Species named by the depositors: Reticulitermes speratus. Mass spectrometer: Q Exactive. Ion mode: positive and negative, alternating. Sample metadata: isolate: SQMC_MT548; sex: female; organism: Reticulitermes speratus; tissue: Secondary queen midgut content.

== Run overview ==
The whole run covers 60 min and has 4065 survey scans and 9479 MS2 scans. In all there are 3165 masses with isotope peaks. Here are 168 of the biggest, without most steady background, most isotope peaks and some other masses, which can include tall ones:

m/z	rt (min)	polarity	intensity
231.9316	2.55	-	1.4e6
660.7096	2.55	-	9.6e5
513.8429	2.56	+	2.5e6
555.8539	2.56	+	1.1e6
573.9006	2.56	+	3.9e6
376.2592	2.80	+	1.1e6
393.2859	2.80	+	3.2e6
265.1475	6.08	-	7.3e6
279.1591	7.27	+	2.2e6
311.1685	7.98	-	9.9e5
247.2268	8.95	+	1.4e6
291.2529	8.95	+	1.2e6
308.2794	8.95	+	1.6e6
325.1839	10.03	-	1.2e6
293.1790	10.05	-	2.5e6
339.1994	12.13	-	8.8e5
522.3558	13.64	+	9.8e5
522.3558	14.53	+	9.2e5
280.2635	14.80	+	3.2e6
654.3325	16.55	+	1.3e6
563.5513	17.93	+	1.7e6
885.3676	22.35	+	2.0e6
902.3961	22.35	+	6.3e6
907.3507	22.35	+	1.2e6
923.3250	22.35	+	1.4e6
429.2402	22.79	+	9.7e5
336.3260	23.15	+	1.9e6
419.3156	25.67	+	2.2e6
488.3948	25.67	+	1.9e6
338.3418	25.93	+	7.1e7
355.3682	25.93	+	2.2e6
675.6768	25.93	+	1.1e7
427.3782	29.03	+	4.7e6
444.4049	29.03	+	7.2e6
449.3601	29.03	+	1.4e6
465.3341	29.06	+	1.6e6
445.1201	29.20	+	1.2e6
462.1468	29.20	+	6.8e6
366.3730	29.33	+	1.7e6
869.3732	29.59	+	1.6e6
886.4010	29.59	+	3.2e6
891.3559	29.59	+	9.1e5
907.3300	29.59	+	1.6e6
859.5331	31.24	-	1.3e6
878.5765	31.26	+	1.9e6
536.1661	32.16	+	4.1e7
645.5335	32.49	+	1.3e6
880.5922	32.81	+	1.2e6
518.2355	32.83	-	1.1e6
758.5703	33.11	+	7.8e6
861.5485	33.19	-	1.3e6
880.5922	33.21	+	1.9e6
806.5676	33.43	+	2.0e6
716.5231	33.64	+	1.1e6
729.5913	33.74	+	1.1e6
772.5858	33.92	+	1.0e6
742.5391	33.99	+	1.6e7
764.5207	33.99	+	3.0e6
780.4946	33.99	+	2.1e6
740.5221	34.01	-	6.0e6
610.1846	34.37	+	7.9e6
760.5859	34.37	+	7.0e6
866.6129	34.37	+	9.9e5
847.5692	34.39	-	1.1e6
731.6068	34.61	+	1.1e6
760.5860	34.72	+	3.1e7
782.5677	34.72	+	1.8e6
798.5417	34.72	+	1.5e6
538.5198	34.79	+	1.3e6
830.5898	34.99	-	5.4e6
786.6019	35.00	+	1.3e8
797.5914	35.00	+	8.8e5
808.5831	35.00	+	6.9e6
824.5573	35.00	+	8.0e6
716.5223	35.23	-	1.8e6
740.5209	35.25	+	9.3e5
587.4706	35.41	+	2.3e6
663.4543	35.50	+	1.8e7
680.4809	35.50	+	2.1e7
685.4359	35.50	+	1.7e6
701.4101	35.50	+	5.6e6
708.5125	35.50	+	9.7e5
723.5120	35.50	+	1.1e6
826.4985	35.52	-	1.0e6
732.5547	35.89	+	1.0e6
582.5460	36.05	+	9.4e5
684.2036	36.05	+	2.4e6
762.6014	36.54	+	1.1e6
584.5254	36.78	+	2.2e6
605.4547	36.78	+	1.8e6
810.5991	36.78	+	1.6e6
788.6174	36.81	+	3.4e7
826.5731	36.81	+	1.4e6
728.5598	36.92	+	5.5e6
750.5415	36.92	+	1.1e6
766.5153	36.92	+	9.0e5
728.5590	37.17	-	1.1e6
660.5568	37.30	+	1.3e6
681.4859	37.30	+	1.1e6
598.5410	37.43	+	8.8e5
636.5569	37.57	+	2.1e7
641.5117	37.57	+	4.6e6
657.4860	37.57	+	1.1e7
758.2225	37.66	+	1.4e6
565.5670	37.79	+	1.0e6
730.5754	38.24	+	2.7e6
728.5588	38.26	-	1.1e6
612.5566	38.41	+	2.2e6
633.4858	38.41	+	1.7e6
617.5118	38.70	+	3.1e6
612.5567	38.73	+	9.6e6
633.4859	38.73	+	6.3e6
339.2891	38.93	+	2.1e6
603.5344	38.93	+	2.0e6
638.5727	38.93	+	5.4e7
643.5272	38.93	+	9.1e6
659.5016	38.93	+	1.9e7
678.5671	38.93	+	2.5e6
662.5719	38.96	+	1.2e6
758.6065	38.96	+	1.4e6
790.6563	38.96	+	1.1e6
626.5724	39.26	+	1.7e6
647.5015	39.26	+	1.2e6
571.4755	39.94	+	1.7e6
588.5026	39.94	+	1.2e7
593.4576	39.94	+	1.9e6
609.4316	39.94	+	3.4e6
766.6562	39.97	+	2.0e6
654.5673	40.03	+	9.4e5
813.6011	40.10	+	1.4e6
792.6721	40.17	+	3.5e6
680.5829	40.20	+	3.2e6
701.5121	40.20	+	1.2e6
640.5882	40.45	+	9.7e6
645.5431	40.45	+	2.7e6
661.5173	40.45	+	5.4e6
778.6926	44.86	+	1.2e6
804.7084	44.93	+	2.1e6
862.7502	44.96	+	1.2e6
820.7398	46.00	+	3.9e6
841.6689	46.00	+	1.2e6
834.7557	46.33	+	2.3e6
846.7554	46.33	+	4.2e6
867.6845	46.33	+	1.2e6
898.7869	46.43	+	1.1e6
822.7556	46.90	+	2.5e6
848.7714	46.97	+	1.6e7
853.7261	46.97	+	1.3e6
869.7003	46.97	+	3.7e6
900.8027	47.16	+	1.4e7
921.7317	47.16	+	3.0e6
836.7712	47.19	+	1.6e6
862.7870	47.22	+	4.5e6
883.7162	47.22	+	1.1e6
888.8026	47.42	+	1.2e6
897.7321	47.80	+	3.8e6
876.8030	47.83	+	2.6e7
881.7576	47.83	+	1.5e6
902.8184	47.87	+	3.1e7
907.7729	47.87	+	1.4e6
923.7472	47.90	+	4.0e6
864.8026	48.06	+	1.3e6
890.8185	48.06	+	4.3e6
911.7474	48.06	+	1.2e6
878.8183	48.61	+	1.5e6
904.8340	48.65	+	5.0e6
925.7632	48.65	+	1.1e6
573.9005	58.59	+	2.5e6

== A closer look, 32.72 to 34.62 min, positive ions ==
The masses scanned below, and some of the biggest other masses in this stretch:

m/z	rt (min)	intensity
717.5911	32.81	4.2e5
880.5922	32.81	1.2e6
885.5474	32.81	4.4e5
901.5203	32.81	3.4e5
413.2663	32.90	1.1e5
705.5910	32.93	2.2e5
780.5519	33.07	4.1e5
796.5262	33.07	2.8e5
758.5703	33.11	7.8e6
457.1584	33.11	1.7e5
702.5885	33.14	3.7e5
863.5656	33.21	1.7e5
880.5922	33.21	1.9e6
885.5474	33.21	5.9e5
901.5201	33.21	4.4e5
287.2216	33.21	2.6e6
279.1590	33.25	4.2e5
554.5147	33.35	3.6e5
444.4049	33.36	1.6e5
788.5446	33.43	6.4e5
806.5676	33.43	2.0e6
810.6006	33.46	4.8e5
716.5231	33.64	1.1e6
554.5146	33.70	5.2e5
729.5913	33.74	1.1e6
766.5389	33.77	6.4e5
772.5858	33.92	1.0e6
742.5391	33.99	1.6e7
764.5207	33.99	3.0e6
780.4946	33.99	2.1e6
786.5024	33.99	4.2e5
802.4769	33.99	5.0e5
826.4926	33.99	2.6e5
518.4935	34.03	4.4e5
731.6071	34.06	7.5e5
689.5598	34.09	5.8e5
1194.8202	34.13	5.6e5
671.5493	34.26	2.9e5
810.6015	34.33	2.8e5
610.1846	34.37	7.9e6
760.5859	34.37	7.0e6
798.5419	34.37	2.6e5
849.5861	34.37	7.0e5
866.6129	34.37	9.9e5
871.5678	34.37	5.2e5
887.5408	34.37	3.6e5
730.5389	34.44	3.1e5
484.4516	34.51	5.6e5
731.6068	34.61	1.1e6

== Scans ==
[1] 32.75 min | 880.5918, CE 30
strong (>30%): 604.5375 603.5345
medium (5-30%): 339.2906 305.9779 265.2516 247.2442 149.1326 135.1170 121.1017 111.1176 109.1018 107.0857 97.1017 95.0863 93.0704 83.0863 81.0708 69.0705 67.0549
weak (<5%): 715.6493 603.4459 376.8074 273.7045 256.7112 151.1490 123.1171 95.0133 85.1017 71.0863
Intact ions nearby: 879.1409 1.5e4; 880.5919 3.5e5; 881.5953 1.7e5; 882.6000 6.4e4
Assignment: [M+NH4]+ of PI 36:2, C45H83O13P (rule-based lipid annotation).
Fragment ions:
- m/z 67.0549 C5H7+
- m/z 69.0705 C5H9+
- m/z 71.0863 C5H11+
- m/z 81.0708 C6H9+
- m/z 83.0863 C6H11+
- m/z 85.1017 C6H13+
- m/z 93.0704 C7H9+
- m/z 95.0863 C7H11+
- m/z 97.1017 C7H13+
- m/z 107.0857 C8H11+
- m/z 109.1018 C8H13+
- m/z 111.1176 C8H15+
- m/z 121.1017 C9H13+
- m/z 123.1171 C9H15+
- m/z 135.1170 C10H15+
- m/z 149.1326 C11H17+
- m/z 151.1490 C11H19+
- m/z 339.2906 C21H39O3+

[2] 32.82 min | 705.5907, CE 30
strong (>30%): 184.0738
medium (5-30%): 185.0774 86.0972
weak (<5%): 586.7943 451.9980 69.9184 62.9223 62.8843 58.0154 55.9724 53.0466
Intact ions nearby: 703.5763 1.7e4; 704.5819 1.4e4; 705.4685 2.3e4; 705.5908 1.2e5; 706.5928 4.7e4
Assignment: Fragments are those of a sphingomyelin. Mass fits SM 34:0;O2, C39H81N2O6P, as [M+H]+.
Fragment ions:
- m/z 86.0972 C5H12N+
- m/z 184.0738 C5H15NO4P+

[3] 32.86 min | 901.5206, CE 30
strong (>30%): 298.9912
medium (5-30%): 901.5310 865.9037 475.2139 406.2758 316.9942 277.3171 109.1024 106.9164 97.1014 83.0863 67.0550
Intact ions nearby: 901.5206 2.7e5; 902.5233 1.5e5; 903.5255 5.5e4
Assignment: Comes out with scan 1, and the two masses fit one molecule, C45H83O13P, as [M+NH4]+ there and [M+K]+ here. [M+K]+ of PI 36:2, C45H83O13P. This ion alone may not settle the call. (p = 0.90).
Fragment ions:
- m/z 67.0550 C5H7+
- m/z 83.0863 C6H11+
- m/z 97.1014 C7H13+
- m/z 109.1024 C8H13+
- m/z 901.5310 C45H83KO13P+ precursor

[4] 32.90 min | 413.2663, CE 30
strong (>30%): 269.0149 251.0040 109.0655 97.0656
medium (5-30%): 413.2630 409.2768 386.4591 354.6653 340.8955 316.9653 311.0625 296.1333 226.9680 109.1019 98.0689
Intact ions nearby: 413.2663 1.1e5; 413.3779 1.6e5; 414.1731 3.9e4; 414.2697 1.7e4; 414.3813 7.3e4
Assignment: Best ion formula, uncertain: C24H38NaO4+. The call may need more than this one scan. The spectrum may be mixed.

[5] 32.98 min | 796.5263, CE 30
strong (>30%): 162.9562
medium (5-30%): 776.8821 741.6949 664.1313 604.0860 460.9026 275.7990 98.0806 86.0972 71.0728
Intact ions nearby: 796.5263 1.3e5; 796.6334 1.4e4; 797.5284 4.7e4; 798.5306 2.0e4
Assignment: A weak lead: PC 34:2, C42H80NO8P, [M+K]+. This ion alone may not settle the call. (p = 0.50).
Fragment ions:
- m/z 86.0972 C5H12N+
- m/z 162.9562 C2H5KO4P+

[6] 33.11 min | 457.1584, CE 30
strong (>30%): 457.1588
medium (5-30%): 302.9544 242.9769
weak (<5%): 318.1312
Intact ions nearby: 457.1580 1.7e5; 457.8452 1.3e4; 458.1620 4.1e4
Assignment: Best ion formula, uncertain: C21H26N2NaO8+. This ion alone may not settle the call.

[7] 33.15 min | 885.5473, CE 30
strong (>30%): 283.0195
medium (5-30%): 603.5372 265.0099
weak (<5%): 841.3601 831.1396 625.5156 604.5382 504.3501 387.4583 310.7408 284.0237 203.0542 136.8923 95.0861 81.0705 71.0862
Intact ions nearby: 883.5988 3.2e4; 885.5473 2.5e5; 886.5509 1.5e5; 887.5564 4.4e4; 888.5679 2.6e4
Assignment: Likely formula C45H83O13P ([M+Na]+, ion C45H83NaO13P+). (p = 0.93). Likely class: Glycerophospholipids.
Fragment ions:
- m/z 95.0861 C7H11+
- m/z 265.0099 C6H11NaO8P+
- m/z 283.0195 C6H13NaO9P+
- m/z 603.5372 C39H71O4+

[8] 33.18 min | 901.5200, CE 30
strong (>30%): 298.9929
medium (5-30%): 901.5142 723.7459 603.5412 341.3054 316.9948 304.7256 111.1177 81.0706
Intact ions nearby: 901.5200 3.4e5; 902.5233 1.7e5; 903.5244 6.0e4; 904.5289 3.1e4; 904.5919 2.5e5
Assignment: Appears at about the same time as scan 7, and the two masses fit one molecule, C45H83O13P, as [M+Na]+ there and [M+K]+ here. [M+K]+ of PI 36:2, C45H83O13P. This ion alone may not settle the call. (p = 0.90).
Fragment ions:
- m/z 81.0706 C6H9+
- m/z 111.1177 C8H15+
- m/z 298.9929 C6H13KO9P+
- m/z 341.3054 C21H41O3+
- m/z 901.5142 C45H83KO13P+ precursor

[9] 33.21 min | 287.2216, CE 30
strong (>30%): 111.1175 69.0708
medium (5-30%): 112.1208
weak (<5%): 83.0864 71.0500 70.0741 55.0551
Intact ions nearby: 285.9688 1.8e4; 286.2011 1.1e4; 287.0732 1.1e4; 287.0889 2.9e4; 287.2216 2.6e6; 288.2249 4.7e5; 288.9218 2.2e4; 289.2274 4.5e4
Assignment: C16H30O4, seen as [M+H]+. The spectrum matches 2,2,4-Trimethyl-1,3-pentadienol diisobutyrate, CC(C)C(=O)OCC(C)(C)C(OC(=O)C(C)C)C(C)C (MSI level 2). (Organic acids and derivatives / Carboxylic acids and derivatives).
Fragment ions:
- m/z 55.0551 C4H7+
- m/z 69.0708 C5H9+
- m/z 71.0500 C4H7O+
- m/z 111.1175 C8H15+

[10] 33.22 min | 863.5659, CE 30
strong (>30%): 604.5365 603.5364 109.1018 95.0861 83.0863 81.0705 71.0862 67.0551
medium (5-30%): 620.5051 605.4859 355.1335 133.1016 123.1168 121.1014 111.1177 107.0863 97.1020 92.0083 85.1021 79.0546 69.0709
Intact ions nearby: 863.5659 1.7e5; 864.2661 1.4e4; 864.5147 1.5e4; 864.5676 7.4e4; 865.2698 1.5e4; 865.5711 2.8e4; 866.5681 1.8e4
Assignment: Elutes with scan 8, and the two masses fit one molecule, C45H83O13P, as [M+K]+ there and [M+H]+ here. So this ion is probably C45H84O13P+.
Fragment ions:
- m/z 67.0551 C5H7+
- m/z 69.0709 C5H9+
- m/z 71.0862 C5H11+
- m/z 79.0546 C6H7+
- m/z 81.0705 C6H9+
- m/z 83.0863 C6H11+
- m/z 85.1021 C6H13+
- m/z 95.0861 C7H11+
- m/z 97.1020 C7H13+
- m/z 107.0863 C8H11+
- m/z 109.1018 C8H13+
- m/z 111.1177 C8H15+
- m/z 121.1014 C9H13+
- m/z 123.1168 C9H15+
- m/z 133.1016 C10H13+
- m/z 355.1335 C24H19O3+
- m/z 603.5364 C39H71O4+

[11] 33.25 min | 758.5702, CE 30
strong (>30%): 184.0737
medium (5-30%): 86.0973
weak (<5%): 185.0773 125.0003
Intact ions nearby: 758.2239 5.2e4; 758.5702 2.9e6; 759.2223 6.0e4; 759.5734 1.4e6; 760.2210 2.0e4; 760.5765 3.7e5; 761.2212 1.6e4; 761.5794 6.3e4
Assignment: This mass peaks at the same time as that of scan 5, and together they fit one molecule, C42H80NO8P, as [M+K]+ there and [M+H]+ here. PC 34:2, C42H80NO8P, [M+H]+; phosphatidylcholine by its class-specific fragments.
Fragment ions:
- m/z 86.0973 C5H12N+
- m/z 184.0737 C5H15NO4P+

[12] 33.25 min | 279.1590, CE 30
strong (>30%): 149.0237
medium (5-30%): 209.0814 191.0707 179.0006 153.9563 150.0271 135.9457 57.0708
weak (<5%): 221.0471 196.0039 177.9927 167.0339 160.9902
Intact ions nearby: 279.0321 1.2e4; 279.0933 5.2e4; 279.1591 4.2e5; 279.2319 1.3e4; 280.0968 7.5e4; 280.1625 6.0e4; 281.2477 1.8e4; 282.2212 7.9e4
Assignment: Likely formula C16H22O4 ([M+H]+, ion C16H23O4+). (p = 1.00). Likely class: Benzene and substituted derivatives.
Fragment ions:
- m/z 57.0708 C4H9+
- m/z 149.0237 C8H5O3+
- m/z 191.0707 C11H11O3+ (loss of C5H12O)
- m/z 209.0814 C11H13O4+ (loss of C5H10)

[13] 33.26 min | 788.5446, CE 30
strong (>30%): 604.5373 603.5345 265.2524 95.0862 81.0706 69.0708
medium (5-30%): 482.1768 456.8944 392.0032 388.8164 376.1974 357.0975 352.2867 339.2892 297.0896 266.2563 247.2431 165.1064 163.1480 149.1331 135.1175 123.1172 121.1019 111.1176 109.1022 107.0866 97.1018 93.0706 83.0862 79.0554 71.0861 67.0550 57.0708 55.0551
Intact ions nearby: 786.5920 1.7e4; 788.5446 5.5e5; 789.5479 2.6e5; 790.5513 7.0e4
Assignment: PS 36:2, C42H78NO10P, [M+H]+; phosphatidylserine by its class-specific fragments.
Fragment ions:
- m/z 55.0551 C4H7+
- m/z 57.0708 C4H9+
- m/z 67.0550 C5H7+
- m/z 69.0708 C5H9+
- m/z 71.0861 C5H11+
- m/z 79.0554 C6H7+
- m/z 81.0706 C6H9+
- m/z 83.0862 C6H11+
- m/z 93.0706 C7H9+
- m/z 95.0862 C7H11+
- m/z 97.1018 C7H13+
- m/z 107.0866 C8H11+
- m/z 109.1022 C8H13+
- m/z 111.1176 C8H15+
- m/z 121.1019 C9H13+
- m/z 123.1172 C9H15+
- m/z 135.1175 C10H15+
- m/z 149.1331 C11H17+
- m/z 163.1480 C12H19+
- m/z 247.2431 C18H31+
- m/z 265.2524 C18H33O+
- m/z 297.0896 C14H18O5P+
- m/z 352.2867 C21H38NO3+

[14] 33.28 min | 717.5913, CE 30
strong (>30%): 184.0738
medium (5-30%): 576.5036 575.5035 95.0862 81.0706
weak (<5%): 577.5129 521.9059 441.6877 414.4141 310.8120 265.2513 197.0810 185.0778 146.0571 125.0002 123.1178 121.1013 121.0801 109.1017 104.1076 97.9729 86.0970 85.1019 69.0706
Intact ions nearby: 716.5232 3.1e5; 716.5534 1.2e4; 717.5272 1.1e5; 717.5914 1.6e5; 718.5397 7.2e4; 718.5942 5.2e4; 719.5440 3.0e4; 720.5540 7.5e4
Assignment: Lipid: SM 35:1;O2 (C40H81N2O6P, [M+H]+).
Fragment ions:
- m/z 81.0706 C6H9+
- m/z 86.0970 C5H12N+
- m/z 95.0862 C7H11+
- m/z 184.0738 C5H15NO4P+

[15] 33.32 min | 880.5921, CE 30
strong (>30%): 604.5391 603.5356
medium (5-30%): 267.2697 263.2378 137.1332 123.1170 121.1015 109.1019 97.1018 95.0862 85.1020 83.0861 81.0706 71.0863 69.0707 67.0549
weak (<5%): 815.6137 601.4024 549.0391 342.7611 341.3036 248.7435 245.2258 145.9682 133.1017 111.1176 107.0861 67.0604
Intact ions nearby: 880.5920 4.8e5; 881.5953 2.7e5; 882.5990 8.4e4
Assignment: Elutes with scan 8, and the two masses fit one molecule, C45H83O13P, as [M+K]+ there and [M+NH4]+ here. Lipid: PI 36:2 (C45H83O13P, [M+NH4]+). Sum composition; the individual chains are not resolved.
Fragment ions:
- m/z 67.0549 C5H7+
- m/z 69.0707 C5H9+
- m/z 71.0863 C5H11+
- m/z 81.0706 C6H9+
- m/z 83.0861 C6H11+
- m/z 85.1020 C6H13+
- m/z 95.0862 C7H11+
- m/z 97.1018 C7H13+
- m/z 109.1019 C8H13+
- m/z 111.1176 C8H15+
- m/z 121.1015 C9H13+
- m/z 123.1170 C9H15+
- m/z 137.1332 C10H17+
- m/z 263.2378 C18H31O+
- m/z 267.2697 C18H35O+
- m/z 603.5356 C39H71O4+

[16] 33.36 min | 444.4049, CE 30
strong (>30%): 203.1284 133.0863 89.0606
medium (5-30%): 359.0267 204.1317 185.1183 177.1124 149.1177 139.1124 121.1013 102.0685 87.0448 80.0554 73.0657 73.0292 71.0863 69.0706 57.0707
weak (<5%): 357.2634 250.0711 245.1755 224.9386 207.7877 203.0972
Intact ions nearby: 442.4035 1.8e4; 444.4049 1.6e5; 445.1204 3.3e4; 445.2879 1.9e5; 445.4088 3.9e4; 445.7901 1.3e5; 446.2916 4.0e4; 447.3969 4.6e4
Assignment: Likely formula C26H50O4 ([M+NH4]+, ion C26H54NO4+). (p = 0.99).
Candidates for C26H50O4 [M+NH4]+, with the chance of each:
- 0.25 Dioctyl sebacate, CCCCCCCCOC(=O)CCCCCCCCC(=O)OCCCCCCCC
- 0.11 bis (2ethylhexyl) sebacate, CCCCC(CC)COC(=O)CCCCCCCCC(=O)OCC(CC)CCCC
- 0.07 bis(6-methylheptyl) decanedioate, CC(C)CCCCCOC(=O)CCCCCCCCC(=O)OCCCCCC(C)C
- 0.57 something else
Fragment ions:
- m/z 57.0707 C4H9+
- m/z 69.0706 C5H9+
- m/z 71.0863 C5H11+
- m/z 73.0292 C3H5O2+
- m/z 73.0657 C4H9O+
- m/z 87.0448 C4H7O2+
- m/z 121.1013 C9H13+
- m/z 139.1124 C9H15O+
- m/z 149.1177 C7H17O3+
- m/z 185.1183 C10H17O3+
- m/z 203.1284 C10H19O4+
- m/z 245.1755 C13H25O4+

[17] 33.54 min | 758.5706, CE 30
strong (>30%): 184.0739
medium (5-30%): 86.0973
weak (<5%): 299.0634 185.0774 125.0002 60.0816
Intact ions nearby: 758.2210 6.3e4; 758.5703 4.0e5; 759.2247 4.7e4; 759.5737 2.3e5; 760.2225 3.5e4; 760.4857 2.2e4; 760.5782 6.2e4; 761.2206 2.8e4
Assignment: This mass peaks at the same time as that of scan 5, and the two masses fit one molecule, C42H80NO8P, as [M+K]+ there and [M+H]+ here. phosphatidylcholine; PC 34:2; C42H80NO8P; [M+H]+.
Fragment ions:
- m/z 86.0973 C5H12N+
- m/z 184.0739 C5H15NO4P+

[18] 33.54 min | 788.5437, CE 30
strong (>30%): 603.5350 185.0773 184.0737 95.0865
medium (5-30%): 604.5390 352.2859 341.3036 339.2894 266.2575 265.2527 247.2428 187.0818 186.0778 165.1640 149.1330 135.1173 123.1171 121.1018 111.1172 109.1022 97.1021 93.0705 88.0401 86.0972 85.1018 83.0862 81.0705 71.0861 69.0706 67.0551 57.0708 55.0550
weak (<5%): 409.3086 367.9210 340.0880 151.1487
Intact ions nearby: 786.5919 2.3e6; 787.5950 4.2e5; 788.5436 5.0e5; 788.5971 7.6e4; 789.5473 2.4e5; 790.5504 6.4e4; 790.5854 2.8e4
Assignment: PS 36:2, C42H78NO10P, [M+H]+; phosphatidylserine by its class-specific fragments.
Fragment ions:
- m/z 55.0550 C4H7+
- m/z 57.0708 C4H9+
- m/z 67.0551 C5H7+
- m/z 69.0706 C5H9+
- m/z 71.0861 C5H11+
- m/z 81.0705 C6H9+
- m/z 83.0862 C6H11+
- m/z 85.1018 C6H13+
- m/z 88.0401 C3H6NO2+
- m/z 93.0705 C7H9+
- m/z 95.0865 C7H11+
- m/z 97.1021 C7H13+
- m/z 109.1022 C8H13+
- m/z 111.1172 C8H15+
- m/z 121.1018 C9H13+
- m/z 123.1171 C9H15+
- m/z 135.1173 C10H15+
- m/z 149.1330 C11H17+
- m/z 151.1487 C11H19+
- m/z 165.1640 C12H21+
- m/z 247.2428 C18H31+
- m/z 265.2527 C18H33O+
- m/z 339.2894 C21H39O3+
- m/z 352.2859 C21H38NO3+
- m/z 409.3086 C21H46O5P+
- m/z 603.5350 C39H71O4+

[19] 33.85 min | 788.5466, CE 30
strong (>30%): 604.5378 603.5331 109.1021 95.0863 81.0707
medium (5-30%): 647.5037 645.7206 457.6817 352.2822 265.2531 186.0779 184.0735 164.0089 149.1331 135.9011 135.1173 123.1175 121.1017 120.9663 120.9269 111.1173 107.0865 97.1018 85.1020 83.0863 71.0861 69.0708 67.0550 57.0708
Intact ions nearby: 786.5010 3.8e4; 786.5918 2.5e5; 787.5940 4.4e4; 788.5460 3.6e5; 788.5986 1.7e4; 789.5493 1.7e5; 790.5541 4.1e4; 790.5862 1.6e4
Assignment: PS 36:2, C42H78NO10P, [M+H]+; phosphatidylserine by its class-specific fragments.
Fragment ions:
- m/z 57.0708 C4H9+
- m/z 67.0550 C5H7+
- m/z 69.0708 C5H9+
- m/z 71.0861 C5H11+
- m/z 81.0707 C6H9+
- m/z 83.0863 C6H11+
- m/z 85.1020 C6H13+
- m/z 95.0863 C7H11+
- m/z 97.1018 C7H13+
- m/z 107.0865 C8H11+
- m/z 109.1021 C8H13+
- m/z 111.1173 C8H15+
- m/z 121.1017 C9H13+
- m/z 123.1175 C9H15+
- m/z 135.1173 C10H15+
- m/z 149.1331 C11H17+
- m/z 265.2531 C18H33O+
- m/z 647.5037 C36H72O7P+

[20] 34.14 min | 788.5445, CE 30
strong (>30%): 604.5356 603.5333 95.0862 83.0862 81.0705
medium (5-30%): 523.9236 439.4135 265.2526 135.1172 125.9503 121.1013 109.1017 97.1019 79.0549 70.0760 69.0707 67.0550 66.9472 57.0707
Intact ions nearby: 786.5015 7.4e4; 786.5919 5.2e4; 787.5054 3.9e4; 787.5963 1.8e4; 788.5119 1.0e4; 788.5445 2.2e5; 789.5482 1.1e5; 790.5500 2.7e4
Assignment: PS 36:2, C42H78NO10P, [M+H]+; phosphatidylserine by its class-specific fragments. Sum composition; the individual chains are not resolved.
Fragment ions:
- m/z 57.0707 C4H9+
- m/z 67.0550 C5H7+
- m/z 69.0707 C5H9+
- m/z 79.0549 C6H7+
- m/z 81.0705 C6H9+
- m/z 83.0862 C6H11+
- m/z 95.0862 C7H11+
- m/z 97.1019 C7H13+
- m/z 109.1017 C8H13+
- m/z 121.1013 C9H13+
- m/z 135.1172 C10H15+
- m/z 265.2526 C18H33O+

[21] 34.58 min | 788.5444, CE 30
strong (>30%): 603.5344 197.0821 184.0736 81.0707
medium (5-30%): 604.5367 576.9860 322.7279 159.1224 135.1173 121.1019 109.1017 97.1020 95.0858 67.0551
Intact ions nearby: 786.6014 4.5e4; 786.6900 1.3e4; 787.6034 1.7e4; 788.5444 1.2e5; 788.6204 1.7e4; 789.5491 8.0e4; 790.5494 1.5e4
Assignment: PS 36:2, C42H78NO10P, [M+H]+; phosphatidylserine by its class-specific fragments.
Fragment ions:
- m/z 67.0551 C5H7+
- m/z 81.0707 C6H9+
- m/z 95.0858 C7H11+
- m/z 97.1020 C7H13+
- m/z 109.1017 C8H13+
- m/z 121.1019 C9H13+
- m/z 135.1173 C10H15+
- m/z 197.0821 C10H13O4+

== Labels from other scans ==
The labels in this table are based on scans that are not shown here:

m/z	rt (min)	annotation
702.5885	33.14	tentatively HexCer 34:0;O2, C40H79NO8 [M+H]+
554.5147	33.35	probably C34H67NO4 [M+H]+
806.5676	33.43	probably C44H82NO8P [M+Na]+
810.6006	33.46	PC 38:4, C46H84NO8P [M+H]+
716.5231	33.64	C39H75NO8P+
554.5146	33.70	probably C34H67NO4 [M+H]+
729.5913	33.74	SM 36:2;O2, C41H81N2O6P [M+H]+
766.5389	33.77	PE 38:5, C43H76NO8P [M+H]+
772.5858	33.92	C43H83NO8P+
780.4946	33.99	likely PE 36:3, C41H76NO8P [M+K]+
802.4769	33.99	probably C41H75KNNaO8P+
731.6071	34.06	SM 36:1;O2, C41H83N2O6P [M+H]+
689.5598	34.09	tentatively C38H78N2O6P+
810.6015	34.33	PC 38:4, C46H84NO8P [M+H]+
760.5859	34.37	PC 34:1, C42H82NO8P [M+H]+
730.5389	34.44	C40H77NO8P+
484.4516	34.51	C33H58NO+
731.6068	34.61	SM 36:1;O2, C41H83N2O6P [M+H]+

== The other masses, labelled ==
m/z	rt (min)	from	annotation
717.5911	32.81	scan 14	SM 35:1;O2, C40H81N2O6P [M+H]+
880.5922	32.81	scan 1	PI 36:2, C45H83O13P [M+NH4]+
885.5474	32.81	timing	probably [M+Na]+ of the molecule that gives 880.5922 (PI 36:2)
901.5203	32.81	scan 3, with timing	probably [M+K]+ of the molecule that gives 880.5922 (PI 36:2)
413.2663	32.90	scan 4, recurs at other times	tentatively C24H38NaO4+ (the spectrum may be mixed) (perhaps background, or a peak's tail)
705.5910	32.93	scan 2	SM 34:0;O2, C39H81N2O6P [M+H]+
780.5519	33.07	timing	probably [M+Na]+ of the molecule that gives 758.5703 (PC 34:2)
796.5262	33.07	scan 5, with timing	probably [M+K]+ of the molecule that gives 758.5703 (PC 34:2)
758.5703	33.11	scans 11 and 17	PC 34:2, C42H80NO8P [M+H]+
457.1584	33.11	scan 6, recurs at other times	tentatively C21H26N2NaO8+ (perhaps background, or a peak's tail)
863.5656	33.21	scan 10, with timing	probably [M+H]+ of the molecule that gives 880.5922 (PI 36:2)
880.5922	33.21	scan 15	PI 36:2, C45H83O13P [M+NH4]+
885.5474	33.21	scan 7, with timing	probably [M+Na]+ of the molecule that gives 880.5922 (PI 36:2)
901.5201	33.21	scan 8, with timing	probably [M+K]+ of the molecule that gives 880.5922 (PI 36:2)
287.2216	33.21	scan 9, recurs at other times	putatively 2,2,4-Trimethyl-1,3-pentadienol diisobutyrate, C16H30O4 [M+H]+, usually a lab contaminant (perhaps background, or a peak's tail)
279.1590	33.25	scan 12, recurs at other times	probably C16H22O4 [M+H]+ (perhaps background, or a peak's tail)
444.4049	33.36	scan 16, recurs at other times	probably C26H50O4 [M+NH4]+ (perhaps background, or a peak's tail)
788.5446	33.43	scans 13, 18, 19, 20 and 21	PS 36:2, C42H78NO10P [M+H]+
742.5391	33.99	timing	probably [M+H]+ of the molecule that gives 780.4946 (likely PE 36:3)
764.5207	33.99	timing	probably [M+Na]+ of the molecule that gives 780.4946 (likely PE 36:3)
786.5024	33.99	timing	probably [M+2Na-H]+ of the molecule that gives 780.4946 (likely PE 36:3)
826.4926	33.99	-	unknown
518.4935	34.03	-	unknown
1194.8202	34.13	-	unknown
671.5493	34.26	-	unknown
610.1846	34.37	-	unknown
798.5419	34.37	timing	probably [M+K]+ of the molecule that gives 760.5859 (PC 34:1)
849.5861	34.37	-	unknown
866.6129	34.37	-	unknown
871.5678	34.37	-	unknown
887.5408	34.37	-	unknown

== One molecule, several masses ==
- At 32.81 min, 3 masses probably come from one molecule, PI 36:2 (C45H83O13P): 880.5922 [M+NH4]+, 885.5474 [M+Na]+ and 901.5203 [M+K]+.
- At 33.11 min, 3 masses probably come from one molecule, PC 34:2 (C42H80NO8P): 758.5703 [M+H]+, 780.5519 [M+Na]+ and 796.5262 [M+K]+.
- At 33.21 min, 4 masses probably come from one molecule, PI 36:2 (C45H83O13P): 880.5922 [M+NH4]+, 863.5656 [M+H]+, 885.5474 [M+Na]+ and 901.5201 [M+K]+.
- At 33.99 min, 4 masses probably come from one molecule, likely PE 36:3 (C41H76NO8P): 780.4946 [M+K]+, 742.5391 [M+H]+, 764.5207 [M+Na]+ and 786.5024 [M+2Na-H]+.
- At 34.37 min, 2 masses probably come from one molecule, PC 34:1 (C42H82NO8P): 760.5859 [M+H]+ and 798.5419 [M+K]+.